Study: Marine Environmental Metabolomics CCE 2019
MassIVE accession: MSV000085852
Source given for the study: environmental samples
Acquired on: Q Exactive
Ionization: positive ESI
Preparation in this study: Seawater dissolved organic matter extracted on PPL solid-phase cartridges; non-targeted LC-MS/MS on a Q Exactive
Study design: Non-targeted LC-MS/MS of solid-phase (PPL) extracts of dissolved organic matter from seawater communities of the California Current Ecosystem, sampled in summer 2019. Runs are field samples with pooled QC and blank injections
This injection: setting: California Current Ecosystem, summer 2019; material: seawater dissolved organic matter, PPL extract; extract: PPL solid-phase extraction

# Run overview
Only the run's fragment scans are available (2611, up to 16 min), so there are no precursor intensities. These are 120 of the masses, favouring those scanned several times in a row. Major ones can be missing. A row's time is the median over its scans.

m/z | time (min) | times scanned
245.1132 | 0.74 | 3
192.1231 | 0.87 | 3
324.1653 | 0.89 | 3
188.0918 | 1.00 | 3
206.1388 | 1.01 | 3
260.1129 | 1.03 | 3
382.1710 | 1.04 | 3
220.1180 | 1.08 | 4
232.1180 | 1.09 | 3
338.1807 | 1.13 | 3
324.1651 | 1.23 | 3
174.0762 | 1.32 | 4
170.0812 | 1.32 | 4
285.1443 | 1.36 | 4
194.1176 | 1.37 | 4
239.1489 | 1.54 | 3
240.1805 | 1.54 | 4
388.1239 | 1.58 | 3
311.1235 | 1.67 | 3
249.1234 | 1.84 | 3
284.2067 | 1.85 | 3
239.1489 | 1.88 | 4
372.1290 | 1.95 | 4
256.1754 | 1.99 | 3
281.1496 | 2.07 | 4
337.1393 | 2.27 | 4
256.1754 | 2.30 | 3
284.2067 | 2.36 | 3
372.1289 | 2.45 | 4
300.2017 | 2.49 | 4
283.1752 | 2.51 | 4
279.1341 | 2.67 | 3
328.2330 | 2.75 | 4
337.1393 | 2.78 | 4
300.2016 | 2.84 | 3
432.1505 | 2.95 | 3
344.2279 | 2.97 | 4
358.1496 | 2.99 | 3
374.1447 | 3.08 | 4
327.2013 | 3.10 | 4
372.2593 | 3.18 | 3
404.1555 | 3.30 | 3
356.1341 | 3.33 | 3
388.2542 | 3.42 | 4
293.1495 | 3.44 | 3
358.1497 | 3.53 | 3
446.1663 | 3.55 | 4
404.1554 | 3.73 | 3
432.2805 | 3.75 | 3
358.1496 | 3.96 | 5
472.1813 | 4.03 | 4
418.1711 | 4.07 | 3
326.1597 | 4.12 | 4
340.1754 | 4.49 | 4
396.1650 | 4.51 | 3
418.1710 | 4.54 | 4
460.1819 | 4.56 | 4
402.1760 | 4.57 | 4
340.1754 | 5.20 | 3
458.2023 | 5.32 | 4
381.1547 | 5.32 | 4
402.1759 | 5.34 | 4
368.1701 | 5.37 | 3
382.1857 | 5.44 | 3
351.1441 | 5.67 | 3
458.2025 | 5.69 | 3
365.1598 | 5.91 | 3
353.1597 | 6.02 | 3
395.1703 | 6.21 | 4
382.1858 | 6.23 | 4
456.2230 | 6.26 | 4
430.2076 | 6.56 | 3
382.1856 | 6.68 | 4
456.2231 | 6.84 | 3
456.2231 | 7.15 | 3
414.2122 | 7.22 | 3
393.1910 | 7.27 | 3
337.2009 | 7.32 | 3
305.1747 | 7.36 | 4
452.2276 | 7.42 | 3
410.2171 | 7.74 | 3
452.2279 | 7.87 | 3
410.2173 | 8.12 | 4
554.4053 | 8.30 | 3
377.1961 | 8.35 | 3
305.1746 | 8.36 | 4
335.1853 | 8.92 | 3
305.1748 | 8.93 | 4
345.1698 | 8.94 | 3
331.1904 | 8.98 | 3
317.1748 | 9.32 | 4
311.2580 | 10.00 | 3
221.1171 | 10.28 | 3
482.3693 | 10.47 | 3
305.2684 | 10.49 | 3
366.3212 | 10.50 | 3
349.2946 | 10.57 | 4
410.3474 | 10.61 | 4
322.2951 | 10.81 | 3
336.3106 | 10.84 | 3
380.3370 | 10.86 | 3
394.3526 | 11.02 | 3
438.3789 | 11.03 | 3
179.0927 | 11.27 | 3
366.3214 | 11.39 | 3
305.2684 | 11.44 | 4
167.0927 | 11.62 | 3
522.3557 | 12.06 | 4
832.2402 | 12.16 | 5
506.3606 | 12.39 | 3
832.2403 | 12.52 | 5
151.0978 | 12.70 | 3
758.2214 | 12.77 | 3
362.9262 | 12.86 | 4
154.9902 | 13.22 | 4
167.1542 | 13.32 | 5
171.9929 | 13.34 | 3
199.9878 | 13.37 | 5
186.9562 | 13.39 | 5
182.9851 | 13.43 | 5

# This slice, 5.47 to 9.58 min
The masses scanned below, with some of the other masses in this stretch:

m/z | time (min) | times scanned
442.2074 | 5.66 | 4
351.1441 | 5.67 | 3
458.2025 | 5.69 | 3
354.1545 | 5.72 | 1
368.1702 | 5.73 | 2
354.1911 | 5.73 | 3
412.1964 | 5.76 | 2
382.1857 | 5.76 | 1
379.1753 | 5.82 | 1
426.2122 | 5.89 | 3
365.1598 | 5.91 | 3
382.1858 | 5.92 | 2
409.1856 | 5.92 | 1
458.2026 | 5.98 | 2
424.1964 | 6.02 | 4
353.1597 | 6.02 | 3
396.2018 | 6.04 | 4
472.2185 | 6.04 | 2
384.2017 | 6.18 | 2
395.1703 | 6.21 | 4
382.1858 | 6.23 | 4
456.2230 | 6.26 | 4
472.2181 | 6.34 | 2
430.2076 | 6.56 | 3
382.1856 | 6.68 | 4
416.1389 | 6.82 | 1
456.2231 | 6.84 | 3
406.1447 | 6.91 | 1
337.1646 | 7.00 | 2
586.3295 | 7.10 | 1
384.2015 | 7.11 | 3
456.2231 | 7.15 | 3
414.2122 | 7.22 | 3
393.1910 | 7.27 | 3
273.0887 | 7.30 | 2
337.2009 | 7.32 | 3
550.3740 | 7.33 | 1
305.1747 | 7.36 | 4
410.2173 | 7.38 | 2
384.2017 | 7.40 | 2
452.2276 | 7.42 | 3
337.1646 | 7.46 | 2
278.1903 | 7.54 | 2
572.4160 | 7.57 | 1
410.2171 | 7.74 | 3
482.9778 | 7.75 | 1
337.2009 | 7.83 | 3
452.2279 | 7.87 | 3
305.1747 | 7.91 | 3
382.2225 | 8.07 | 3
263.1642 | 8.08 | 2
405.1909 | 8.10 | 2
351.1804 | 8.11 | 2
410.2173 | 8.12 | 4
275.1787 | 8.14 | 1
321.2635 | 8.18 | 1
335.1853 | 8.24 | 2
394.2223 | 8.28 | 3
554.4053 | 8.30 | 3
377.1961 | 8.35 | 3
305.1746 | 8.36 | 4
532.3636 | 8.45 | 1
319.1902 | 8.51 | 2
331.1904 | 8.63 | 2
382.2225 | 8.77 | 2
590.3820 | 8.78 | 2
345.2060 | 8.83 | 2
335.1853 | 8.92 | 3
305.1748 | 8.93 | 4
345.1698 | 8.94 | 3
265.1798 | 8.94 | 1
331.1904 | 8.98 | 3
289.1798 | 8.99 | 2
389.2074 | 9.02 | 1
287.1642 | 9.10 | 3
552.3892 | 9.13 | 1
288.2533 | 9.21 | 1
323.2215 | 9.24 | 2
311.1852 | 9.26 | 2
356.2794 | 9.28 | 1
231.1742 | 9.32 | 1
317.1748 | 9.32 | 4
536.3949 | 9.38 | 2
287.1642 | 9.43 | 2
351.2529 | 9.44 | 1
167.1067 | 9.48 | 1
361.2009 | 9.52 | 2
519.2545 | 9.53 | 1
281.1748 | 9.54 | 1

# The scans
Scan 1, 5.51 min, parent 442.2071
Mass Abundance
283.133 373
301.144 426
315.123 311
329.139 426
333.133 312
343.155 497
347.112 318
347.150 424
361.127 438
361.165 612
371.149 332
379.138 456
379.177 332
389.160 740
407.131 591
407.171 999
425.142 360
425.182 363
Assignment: Likely formula C21H28O9 ([M+NH4]+, ion C21H32NO9+).
Assigned peaks:
  283.133: C18H19O3+
  301.144: C18H21O4+
  329.139: C19H21O5+
  333.133: C18H21O6+
  343.155: C20H23O5+
  347.150: C19H23O6+
  361.165: C20H25O6+
  379.177: C20H27O7+ loss of CH5NO2
  389.160: C21H25O7+ loss of 2 H2O + NH3
  407.171: C21H27O8+ loss of H2O + NH3
  425.182: C21H29O9+ loss of NH3

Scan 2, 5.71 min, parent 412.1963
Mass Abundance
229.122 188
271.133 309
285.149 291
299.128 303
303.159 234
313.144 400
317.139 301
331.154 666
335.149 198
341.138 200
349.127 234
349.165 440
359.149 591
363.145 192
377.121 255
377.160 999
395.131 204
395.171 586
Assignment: Likely formula C20H26O8 ([M+NH4]+, ion C20H30NO8+).
Assigned peaks:
  229.122: C15H17O2+
  271.133: C17H19O3+
  285.149: C18H21O3+
  299.128: C18H19O4+
  303.159: C18H23O4+
  313.144: C19H21O4+
  317.139: C18H21O5+
  335.149: C18H23O6+ loss of C2H7NO2
  349.165: C19H25O6+ loss of CH5NO2
  359.149: C20H23O6+ loss of 2 H2O + NH3
  363.145: C19H23O7+
  377.160: C20H25O7+ loss of H2O + NH3
  395.171: C20H27O8+ loss of NH3

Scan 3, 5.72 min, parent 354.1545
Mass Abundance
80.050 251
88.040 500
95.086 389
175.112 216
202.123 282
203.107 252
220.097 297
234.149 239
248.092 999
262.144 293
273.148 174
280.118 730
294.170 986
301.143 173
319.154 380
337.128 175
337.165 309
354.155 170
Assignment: Composition C17H24NO7+; not identified further.
Assigned peaks:
  80.050: C5H6N+
  88.040: C3H6NO2+
  95.086: C7H11+
  175.112: C12H15O+
  202.123: C13H16NO+
  203.107: C13H15O2+
  220.097: C12H14NO3+
  234.149: C14H20NO2+
  248.092: C13H14NO4+
  262.144: C15H20NO3+ loss of C2H4O4
  280.118: C14H18NO5+ loss of C3H6O2
  354.155: C17H24NO7+ precursor

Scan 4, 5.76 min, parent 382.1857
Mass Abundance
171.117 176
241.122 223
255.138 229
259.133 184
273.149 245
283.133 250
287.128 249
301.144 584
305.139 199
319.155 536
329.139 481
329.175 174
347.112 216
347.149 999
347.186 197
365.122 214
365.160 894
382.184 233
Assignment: Likely formula C19H24O7 ([M+NH4]+, ion C19H28NO7+).
Assigned peaks:
  171.117: C13H15+
  241.122: C16H17O2+
  255.138: C17H19O2+
  259.133: C16H19O3+
  273.149: C17H21O3+
  283.133: C18H19O3+
  287.128: C17H19O4+
  301.144: C18H21O4+
  305.139: C17H21O5+ loss of C2H7NO2
  319.155: C18H23O5+ loss of CH5NO2
  329.139: C19H21O5+ loss of 2 H2O + NH3
  347.149: C19H23O6+ loss of H2O + NH3
  365.160: C19H25O7+ loss of NH3
  382.184: C19H28NO7+ precursor

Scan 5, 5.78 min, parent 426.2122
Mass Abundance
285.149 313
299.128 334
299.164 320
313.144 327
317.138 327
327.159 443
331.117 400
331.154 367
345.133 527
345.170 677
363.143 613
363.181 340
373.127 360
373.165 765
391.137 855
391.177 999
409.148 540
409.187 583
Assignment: Likely formula C21H28O8 ([M+NH4]+, ion C21H32NO8+).
Assigned peaks:
  285.149: C18H21O3+
  299.164: C19H23O3+
  313.144: C19H21O4+
  327.159: C20H23O4+
  331.154: C19H23O5+
  345.170: C20H25O5+
  363.181: C20H27O6+ loss of CH5NO2
  373.165: C21H25O6+ loss of 2 H2O + NH3
  391.177: C21H27O7+ loss of H2O + NH3
  409.187: C21H29O8+ loss of NH3

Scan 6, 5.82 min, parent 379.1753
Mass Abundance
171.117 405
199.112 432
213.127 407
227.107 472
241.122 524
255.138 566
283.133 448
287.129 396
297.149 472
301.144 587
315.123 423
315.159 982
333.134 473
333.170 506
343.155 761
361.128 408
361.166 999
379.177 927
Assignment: Composition C20H27O7+; not identified further.
Assigned peaks:
  171.117: C13H15+
  199.112: C14H15O+
  213.127: C15H17O+
  227.107: C15H15O2+
  241.122: C16H17O2+
  255.138: C17H19O2+
  283.133: C18H19O3+
  287.129: C17H19O4+ loss of C3H8O3
  297.149: C19H21O3+
  301.144: C18H21O4+ loss of C2H6O3
  315.123: C18H19O5+
  315.159: C19H23O4+ loss of CH2O2 + H2O
  333.134: C18H21O6+ loss of C2H6O
  333.170: C19H25O5+ loss of CH2O2
  343.155: C20H23O5+ loss of 2 H2O
  361.166: C20H25O6+ loss of H2O
  379.177: C20H27O7+ precursor

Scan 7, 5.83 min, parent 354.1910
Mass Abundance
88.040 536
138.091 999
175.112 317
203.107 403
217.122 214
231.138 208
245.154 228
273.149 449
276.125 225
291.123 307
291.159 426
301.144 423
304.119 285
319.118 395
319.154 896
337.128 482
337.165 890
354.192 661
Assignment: Composition C18H28NO6+; not identified further.
Assigned peaks:
  88.040: C3H6NO2+
  138.091: C8H12NO+
  175.112: C12H15O+
  203.107: C13H15O2+
  217.122: C14H17O2+
  245.154: C16H21O2+
  273.149: C17H21O3+
  276.125: C15H18NO4+
  291.123: C16H19O5+
  291.159: C17H23O4+ loss of CH5NO2
  301.144: C18H21O4+ loss of 2 H2O + NH3
  319.154: C18H23O5+ loss of H2O + NH3
  337.165: C18H25O6+ loss of NH3
  354.192: C18H28NO6+ precursor

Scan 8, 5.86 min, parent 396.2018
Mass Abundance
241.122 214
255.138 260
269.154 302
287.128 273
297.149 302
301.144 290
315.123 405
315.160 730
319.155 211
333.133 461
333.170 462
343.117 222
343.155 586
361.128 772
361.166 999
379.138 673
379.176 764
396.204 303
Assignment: Likely formula C20H26O7 ([M+NH4]+, ion C20H30NO7+).
Assigned peaks:
  255.138: C17H19O2+
  269.154: C18H21O2+
  287.128: C17H19O4+
  297.149: C19H21O3+
  301.144: C18H21O4+
  315.123: C18H19O5+
  315.160: C19H23O4+
  319.155: C18H23O5+ loss of C2H7NO2
  333.133: C18H21O6+
  333.170: C19H25O5+ loss of CH5NO2
  343.155: C20H23O5+ loss of 2 H2O + NH3
  361.166: C20H25O6+ loss of H2O + NH3
  379.176: C20H27O7+ loss of NH3
  396.204: C20H30NO7+ precursor

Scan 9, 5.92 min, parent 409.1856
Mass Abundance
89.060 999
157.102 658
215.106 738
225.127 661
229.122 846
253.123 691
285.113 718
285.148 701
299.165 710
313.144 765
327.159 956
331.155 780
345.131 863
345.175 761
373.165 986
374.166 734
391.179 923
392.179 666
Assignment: Likely formula C21H28O8 ([M+H]+, ion C21H29O8+).
Assigned peaks:
  89.060: C4H9O2+
  157.102: C12H13+
  225.127: C16H17O+
  229.122: C15H17O2+
  299.165: C19H23O3+
  313.144: C19H21O4+
  327.159: C20H23O4+
  331.155: C19H23O5+ loss of C2H6O3
  373.165: C21H25O6+ loss of 2 H2O

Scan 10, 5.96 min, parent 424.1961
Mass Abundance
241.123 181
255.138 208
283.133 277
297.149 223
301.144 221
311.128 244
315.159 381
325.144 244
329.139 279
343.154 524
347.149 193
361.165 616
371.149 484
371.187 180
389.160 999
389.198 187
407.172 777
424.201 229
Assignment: Likely formula C21H26O8 ([M+NH4]+, ion C21H30NO8+).
Assigned peaks:
  241.123: C16H17O2+
  255.138: C17H19O2+
  283.133: C18H19O3+
  297.149: C19H21O3+
  301.144: C18H21O4+
  311.128: C19H19O4+
  315.159: C19H23O4+
  325.144: C20H21O4+
  329.139: C19H21O5+
  347.149: C19H23O6+ loss of C2H7NO2
  361.165: C20H25O6+ loss of CH5NO2
  371.149: C21H23O6+ loss of 2 H2O + NH3
  389.160: C21H25O7+ loss of H2O + NH3
  407.172: C21H27O8+ loss of NH3
  424.201: C21H30NO8+ precursor

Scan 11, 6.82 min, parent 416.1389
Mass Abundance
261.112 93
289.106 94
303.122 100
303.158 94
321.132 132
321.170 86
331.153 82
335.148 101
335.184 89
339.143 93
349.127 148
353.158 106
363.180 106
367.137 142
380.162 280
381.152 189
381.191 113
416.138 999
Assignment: No confident match or formula.

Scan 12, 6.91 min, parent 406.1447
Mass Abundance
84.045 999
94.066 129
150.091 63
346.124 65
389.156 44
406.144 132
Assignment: By mass alone: 94.066 C6H8N+, 84.045 C4H6NO+.

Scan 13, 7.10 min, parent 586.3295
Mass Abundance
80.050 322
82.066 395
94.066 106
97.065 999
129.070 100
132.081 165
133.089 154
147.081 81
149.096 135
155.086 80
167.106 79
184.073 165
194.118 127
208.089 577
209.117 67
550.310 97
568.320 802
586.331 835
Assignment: Neutral losses: H2O to 568.320. Formula candidates: C33H49NO6P+ 0.84. Assuming C33H49NO6P+: assigned product ions: 568.320 C33H47NO5P+, 550.310 C33H45NO4P+, 194.118 C11H16NO2+, 184.073 C5H15NO4P+, 167.106 C10H15O2+, 155.086 C12H11+, 149.096 C10H13O+, 147.081 C10H11O+, 132.081 C9H10N+, 129.070 C10H9+, 97.065 C6H9O+, 94.066 C6H8N+, 82.066 C5H8N+, 80.050 C5H6N+.

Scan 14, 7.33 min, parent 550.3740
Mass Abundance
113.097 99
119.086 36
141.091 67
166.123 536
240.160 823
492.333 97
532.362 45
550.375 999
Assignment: Ion formula probably C31H52NO7+.
Assigned peaks:
  113.097: C7H13O+
  119.086: C9H11+
  141.091: C8H13O2+
  166.123: C10H16NO+
  240.160: C13H22NO3+
  492.333: C28H46NO6+ loss of C3H6O
  550.375: C31H52NO7+ precursor

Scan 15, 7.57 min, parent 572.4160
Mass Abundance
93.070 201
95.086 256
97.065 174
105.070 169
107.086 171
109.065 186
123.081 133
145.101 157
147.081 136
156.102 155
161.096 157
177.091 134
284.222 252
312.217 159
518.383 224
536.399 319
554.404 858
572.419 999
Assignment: Composition C31H58NO8+; not identified further. This ion alone may not settle the call.
Assigned peaks:
  93.070: C7H9+
  95.086: C7H11+
  97.065: C6H9O+
  105.070: C8H9+
  107.086: C8H11+
  109.065: C7H9O+
  123.081: C8H11O+
  145.101: C11H13+
  147.081: C10H11O+
  156.102: C8H14NO2+
  161.096: C11H13O+
  177.091: C11H13O2+
  312.217: C17H30NO4+
  572.419: C31H58NO8+ precursor

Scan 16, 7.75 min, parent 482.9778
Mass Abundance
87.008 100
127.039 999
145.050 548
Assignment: By mass alone: 127.039 C6H7O3+, 87.008 C3H3O3+.

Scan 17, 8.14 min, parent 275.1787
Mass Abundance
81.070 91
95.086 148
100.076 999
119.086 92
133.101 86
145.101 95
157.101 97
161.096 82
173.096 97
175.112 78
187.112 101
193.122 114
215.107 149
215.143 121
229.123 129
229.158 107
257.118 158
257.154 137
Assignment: By mass alone: 133.101 C10H13+, 119.086 C9H11+, 100.076 C5H10NO+, 95.086 C7H11+, 81.070 C6H9+. Formula candidates: C13H27N2O2S+ 0.22.

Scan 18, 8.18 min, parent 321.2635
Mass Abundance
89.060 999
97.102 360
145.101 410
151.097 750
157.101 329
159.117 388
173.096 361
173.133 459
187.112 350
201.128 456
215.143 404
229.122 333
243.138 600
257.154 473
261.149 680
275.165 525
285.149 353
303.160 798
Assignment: [M+H]+ of C17H36O5; a weak lead is 2-[2-[2-(2-nonoxyethoxy)ethoxy]ethoxy]ethanol, CCCCCCCCCOCCOCCOCCOCCO or something close to it.

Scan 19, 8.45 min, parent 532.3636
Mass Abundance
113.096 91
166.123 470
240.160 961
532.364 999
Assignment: Ion formula probably C31H50NO6+.
Assigned peaks:
  113.096: C7H13O+
  166.123: C10H16NO+
  240.160: C13H22NO3+
  532.364: C31H50NO6+ precursor

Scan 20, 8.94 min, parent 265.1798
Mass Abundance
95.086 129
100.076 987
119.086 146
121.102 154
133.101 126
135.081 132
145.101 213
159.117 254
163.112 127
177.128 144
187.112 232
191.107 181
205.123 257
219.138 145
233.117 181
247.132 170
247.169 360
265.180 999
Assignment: Composition C16H25O3+; not identified further.
Assigned peaks:
  95.086: C7H11+
  119.086: C9H11+
  121.102: C9H13+
  133.101: C10H13+
  135.081: C9H11O+
  145.101: C11H13+
  159.117: C12H15+
  163.112: C11H15O+
  177.128: C12H17O+ loss of C4H8O2
  187.112: C13H15O+
  191.107: C12H15O2+ loss of C4H10O
  205.123: C13H17O2+ loss of C3H8O
  219.138: C14H19O2+ loss of C2H6O
  247.169: C16H23O2+ loss of H2O
  265.180: C16H25O3+ precursor

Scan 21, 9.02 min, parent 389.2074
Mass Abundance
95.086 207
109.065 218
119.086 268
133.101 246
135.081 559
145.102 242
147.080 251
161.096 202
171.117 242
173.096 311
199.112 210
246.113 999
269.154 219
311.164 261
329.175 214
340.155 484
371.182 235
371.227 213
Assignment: By mass alone: 171.117 C13H15+, 161.096 C11H13O+, 145.102 C11H13+, 135.081 C9H11O+, 133.101 C10H13+, 119.086 C9H11+, 109.065 C7H9O+, 95.086 C7H11+. Formula candidates: C21H29N2O5+ 0.31.

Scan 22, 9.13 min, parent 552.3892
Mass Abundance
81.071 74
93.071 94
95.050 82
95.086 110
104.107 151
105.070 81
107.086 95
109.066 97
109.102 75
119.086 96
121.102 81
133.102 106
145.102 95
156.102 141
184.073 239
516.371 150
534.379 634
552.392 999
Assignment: By mass alone: 145.102 C11H13+, 133.102 C10H13+, 121.102 C9H13+, 119.086 C9H11+, 109.102 C8H13+, 109.066 C7H9O+, 107.086 C8H11+, 105.070 C8H9+, 104.107 C5H14NO+, 95.086 C7H11+.

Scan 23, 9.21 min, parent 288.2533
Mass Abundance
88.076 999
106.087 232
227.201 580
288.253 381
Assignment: C16H33NO3, seen as [M+H]+. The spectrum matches Lauryl diethanolamide, C(CC)CCCCCCCCC(=O)N(CCO)CCO (MSI level 2). Chain, branch and double-bond positions are not determined. Class: Lipids and lipid-like molecules > Fatty Acyls.
Assigned peaks:
  88.076: C4H10NO+
  106.087: C4H12NO2+
  227.201: C14H27O2+ loss of C2H7NO
  288.253: C16H34NO3+ precursor

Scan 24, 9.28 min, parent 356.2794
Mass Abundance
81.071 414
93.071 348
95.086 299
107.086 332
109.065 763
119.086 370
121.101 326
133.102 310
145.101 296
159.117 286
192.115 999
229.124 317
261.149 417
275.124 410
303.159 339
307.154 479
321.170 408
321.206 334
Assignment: Ion formula probably C20H38NO4+.
Assigned peaks:
  81.071: C6H9+
  93.071: C7H9+
  95.086: C7H11+
  107.086: C8H11+
  109.065: C7H9O+
  119.086: C9H11+
  121.101: C9H13+
  133.102: C10H13+
  145.101: C11H13+
  159.117: C12H15+
  192.115: C12H16O2+•

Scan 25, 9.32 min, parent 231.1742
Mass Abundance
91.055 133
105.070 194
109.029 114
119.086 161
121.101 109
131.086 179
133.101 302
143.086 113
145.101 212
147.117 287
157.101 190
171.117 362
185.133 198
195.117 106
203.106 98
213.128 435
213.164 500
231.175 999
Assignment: Composition C16H23O+; not identified further.
Assigned peaks:
  91.055: C7H7+
  105.070: C8H9+
  119.086: C9H11+
  121.101: C9H13+
  131.086: C10H11+
  133.101: C10H13+ loss of C6H10O
  143.086: C11H11+ loss of C5H12O
  145.101: C11H13+ loss of C5H10O
  147.117: C11H15+ loss of C5H8O
  157.101: C12H13+ loss of C4H10O
  171.117: C13H15+ loss of C3H8O
  185.133: C14H17+ loss of C2H6O
  213.164: C16H21+ loss of H2O
  231.175: C16H23O+ precursor

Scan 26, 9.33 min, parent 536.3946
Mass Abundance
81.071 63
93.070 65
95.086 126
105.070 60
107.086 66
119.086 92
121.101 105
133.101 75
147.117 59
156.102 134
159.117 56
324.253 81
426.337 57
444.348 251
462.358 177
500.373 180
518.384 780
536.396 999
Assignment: Composition C31H54NO6+; not identified further.
Assigned peaks:
  81.071: C6H9+
  93.070: C7H9+
  95.086: C7H11+
  105.070: C8H9+
  107.086: C8H11+
  119.086: C9H11+
  121.101: C9H13+
  133.101: C10H13+
  147.117: C11H15+
  156.102: C8H14NO2+
  159.117: C12H15+
  444.348: C28H46NO3+ loss of C3H8O3
  518.384: C31H52NO5+ loss of H2O
  536.396: C31H54NO6+ precursor

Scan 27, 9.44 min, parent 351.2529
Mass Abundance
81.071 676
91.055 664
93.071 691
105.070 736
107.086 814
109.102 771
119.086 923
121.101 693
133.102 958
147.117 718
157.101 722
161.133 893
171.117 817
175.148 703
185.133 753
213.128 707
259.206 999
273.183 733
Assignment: Likely formula C21H34O4 ([M+H]+, ion C21H35O4+).
Assigned peaks:
  81.071: C6H9+
  91.055: C7H7+
  93.071: C7H9+
  105.070: C8H9+
  107.086: C8H11+
  109.102: C8H13+
  119.086: C9H11+
  121.101: C9H13+
  133.102: C10H13+
  147.117: C11H15+
  157.101: C12H13+
  161.133: C12H17+
  171.117: C13H15+
  175.148: C13H19+
  185.133: C14H17+
  259.206: C18H27O+ loss of C3H8O3

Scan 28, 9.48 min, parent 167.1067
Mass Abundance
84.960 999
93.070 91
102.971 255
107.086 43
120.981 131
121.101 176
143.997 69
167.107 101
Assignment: Composition C10H15O2+; not identified further. Some main peaks are unassigned, so the spectrum may be mixed.

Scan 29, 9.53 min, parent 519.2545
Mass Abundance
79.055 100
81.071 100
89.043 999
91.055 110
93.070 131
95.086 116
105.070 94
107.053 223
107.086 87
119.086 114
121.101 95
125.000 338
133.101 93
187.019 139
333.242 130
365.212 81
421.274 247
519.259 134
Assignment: Ion formula probably C25H44O7PS+.
Assigned peaks:
  79.055: C6H7+
  81.071: C6H9+
  89.043: C4H9S+
  91.055: C7H7+
  93.070: C7H9+
  95.086: C7H11+
  105.070: C8H9+
  107.053: C4H11OS+
  107.086: C8H11+
  119.086: C9H11+
  121.101: C9H13+
  125.000: C2H6O4P+
  133.101: C10H13+
  365.212: C24H29O3+
  421.274: C21H42O6P+ loss of C4H2OS
  519.259: C25H44O7PS+ precursor

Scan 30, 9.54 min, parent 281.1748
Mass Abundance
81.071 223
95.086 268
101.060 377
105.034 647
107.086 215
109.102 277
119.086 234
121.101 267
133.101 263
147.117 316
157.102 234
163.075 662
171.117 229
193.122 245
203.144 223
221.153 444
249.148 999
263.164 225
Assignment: Composition C16H25O4+; not identified further.
Assigned peaks:
  81.071: C6H9+
  95.086: C7H11+
  101.060: C5H9O2+
  105.034: C7H5O+
  107.086: C8H11+
  109.102: C8H13+
  119.086: C9H11+
  121.101: C9H13+
  133.101: C10H13+
  147.117: C11H15+
  163.075: C10H11O2+
  171.117: C13H15+
  193.122: C12H17O2+ loss of C4H8O2
  203.144: C14H19O+ loss of C2H6O3

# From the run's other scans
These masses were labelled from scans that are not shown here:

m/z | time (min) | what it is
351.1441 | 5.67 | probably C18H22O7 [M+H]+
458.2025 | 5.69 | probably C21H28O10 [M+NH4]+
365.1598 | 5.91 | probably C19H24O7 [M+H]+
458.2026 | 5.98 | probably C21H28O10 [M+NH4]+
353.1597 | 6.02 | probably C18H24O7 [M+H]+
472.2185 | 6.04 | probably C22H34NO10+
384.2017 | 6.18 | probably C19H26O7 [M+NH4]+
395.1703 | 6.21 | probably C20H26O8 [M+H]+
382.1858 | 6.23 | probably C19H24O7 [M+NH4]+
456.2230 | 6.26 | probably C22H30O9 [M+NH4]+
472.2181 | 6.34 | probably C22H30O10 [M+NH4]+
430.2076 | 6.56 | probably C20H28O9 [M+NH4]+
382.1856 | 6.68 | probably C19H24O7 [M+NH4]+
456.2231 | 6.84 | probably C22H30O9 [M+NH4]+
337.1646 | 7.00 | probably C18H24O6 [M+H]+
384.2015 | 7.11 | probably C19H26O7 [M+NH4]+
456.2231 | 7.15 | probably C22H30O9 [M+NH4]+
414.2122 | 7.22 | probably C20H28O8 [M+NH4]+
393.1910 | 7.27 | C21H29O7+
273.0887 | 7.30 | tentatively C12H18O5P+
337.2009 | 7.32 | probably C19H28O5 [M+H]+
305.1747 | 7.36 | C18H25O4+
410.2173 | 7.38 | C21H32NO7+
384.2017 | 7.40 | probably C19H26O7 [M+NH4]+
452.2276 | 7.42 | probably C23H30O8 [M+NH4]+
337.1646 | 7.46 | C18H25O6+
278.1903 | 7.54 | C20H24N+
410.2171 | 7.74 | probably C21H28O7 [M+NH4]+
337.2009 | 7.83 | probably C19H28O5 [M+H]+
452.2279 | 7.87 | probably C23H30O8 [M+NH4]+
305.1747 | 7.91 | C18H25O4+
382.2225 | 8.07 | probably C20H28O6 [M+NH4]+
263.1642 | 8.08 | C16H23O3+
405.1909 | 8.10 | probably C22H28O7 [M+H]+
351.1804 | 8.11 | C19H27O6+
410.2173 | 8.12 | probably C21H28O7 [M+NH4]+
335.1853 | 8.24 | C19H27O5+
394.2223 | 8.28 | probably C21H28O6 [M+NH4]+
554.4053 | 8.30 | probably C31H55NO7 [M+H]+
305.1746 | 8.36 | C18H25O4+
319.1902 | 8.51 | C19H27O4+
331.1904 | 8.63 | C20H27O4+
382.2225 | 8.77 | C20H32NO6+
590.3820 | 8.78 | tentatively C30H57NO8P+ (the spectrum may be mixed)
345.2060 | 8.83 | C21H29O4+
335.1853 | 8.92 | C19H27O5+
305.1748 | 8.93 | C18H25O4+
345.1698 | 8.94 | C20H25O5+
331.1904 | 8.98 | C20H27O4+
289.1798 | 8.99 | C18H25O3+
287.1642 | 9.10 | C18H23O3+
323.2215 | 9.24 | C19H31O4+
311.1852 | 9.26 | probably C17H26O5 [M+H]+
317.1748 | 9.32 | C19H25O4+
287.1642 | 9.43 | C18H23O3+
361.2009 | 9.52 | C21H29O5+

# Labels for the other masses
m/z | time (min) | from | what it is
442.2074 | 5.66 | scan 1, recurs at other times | probably C21H28O9 [M+NH4]+ (perhaps background, or a peak's tail)
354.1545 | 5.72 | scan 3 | C17H24NO7+
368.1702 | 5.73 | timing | probably [M+NH4]+ of the molecule that gives 351.1441 (C18H22O7)
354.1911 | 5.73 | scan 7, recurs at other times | C18H28NO6+ (perhaps background, or a peak's tail)
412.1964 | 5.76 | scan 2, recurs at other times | probably C20H26O8 [M+NH4]+ (perhaps background, or a peak's tail)
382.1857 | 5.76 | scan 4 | probably C19H24O7 [M+NH4]+
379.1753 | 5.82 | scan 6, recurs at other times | C20H27O7+ (perhaps background, or a peak's tail)
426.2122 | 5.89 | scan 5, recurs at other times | probably C21H28O8 [M+NH4]+ (perhaps background, or a peak's tail)
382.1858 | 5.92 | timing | probably [M+NH4]+ of the molecule that gives 365.1598 (C19H24O7)
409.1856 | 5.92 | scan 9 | probably C21H28O8 [M+H]+
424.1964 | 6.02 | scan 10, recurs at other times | probably C21H26O8 [M+NH4]+ (perhaps background, or a peak's tail)
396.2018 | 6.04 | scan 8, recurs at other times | probably C20H26O7 [M+NH4]+ (perhaps background, or a peak's tail)
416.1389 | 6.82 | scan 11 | unassigned
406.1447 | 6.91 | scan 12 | unassigned
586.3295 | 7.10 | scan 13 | unassigned
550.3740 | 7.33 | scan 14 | tentatively C31H52NO7+
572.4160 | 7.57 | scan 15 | probably C31H58NO8+
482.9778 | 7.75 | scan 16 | unassigned
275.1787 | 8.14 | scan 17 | unassigned
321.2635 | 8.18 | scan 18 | tentatively 2-[2-[2-(2-nonoxyethoxy)ethoxy]ethoxy]ethanol or an isomer, C17H36O5 [M+H]+, usually a lab contaminant
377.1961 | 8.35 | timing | probably [M+H]+ of the molecule that gives 394.2223 (C21H28O6)
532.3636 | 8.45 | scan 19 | tentatively C31H50NO6+
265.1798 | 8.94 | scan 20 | C16H25O3+
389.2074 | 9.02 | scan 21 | unassigned
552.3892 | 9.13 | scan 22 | unassigned
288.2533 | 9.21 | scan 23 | putatively Lauryl diethanolamide or an isomer, C16H33NO3 [M+H]+, usually a lab contaminant
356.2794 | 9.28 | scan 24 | tentatively C20H38NO4+
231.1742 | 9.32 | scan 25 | C16H23O+
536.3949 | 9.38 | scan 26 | C31H54NO6+
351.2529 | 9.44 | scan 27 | probably C21H34O4 [M+H]+
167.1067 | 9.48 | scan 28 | probably C10H15O2+ (the spectrum may be mixed)
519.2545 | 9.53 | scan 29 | tentatively C25H44O7PS+
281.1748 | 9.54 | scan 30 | C16H25O4+

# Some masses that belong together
- At 5.67 min, 2 masses probably come from one molecule, C18H22O7: 351.1441 [M+H]+ and 368.1702 [M+NH4]+.
- At 5.91 min, 2 masses probably come from one molecule, C19H24O7: 365.1598 [M+H]+ and 382.1858 [M+NH4]+.
- At 8.28 min, 2 masses probably come from one molecule, C21H28O6: 394.2223 [M+NH4]+ and 377.1961 [M+H]+.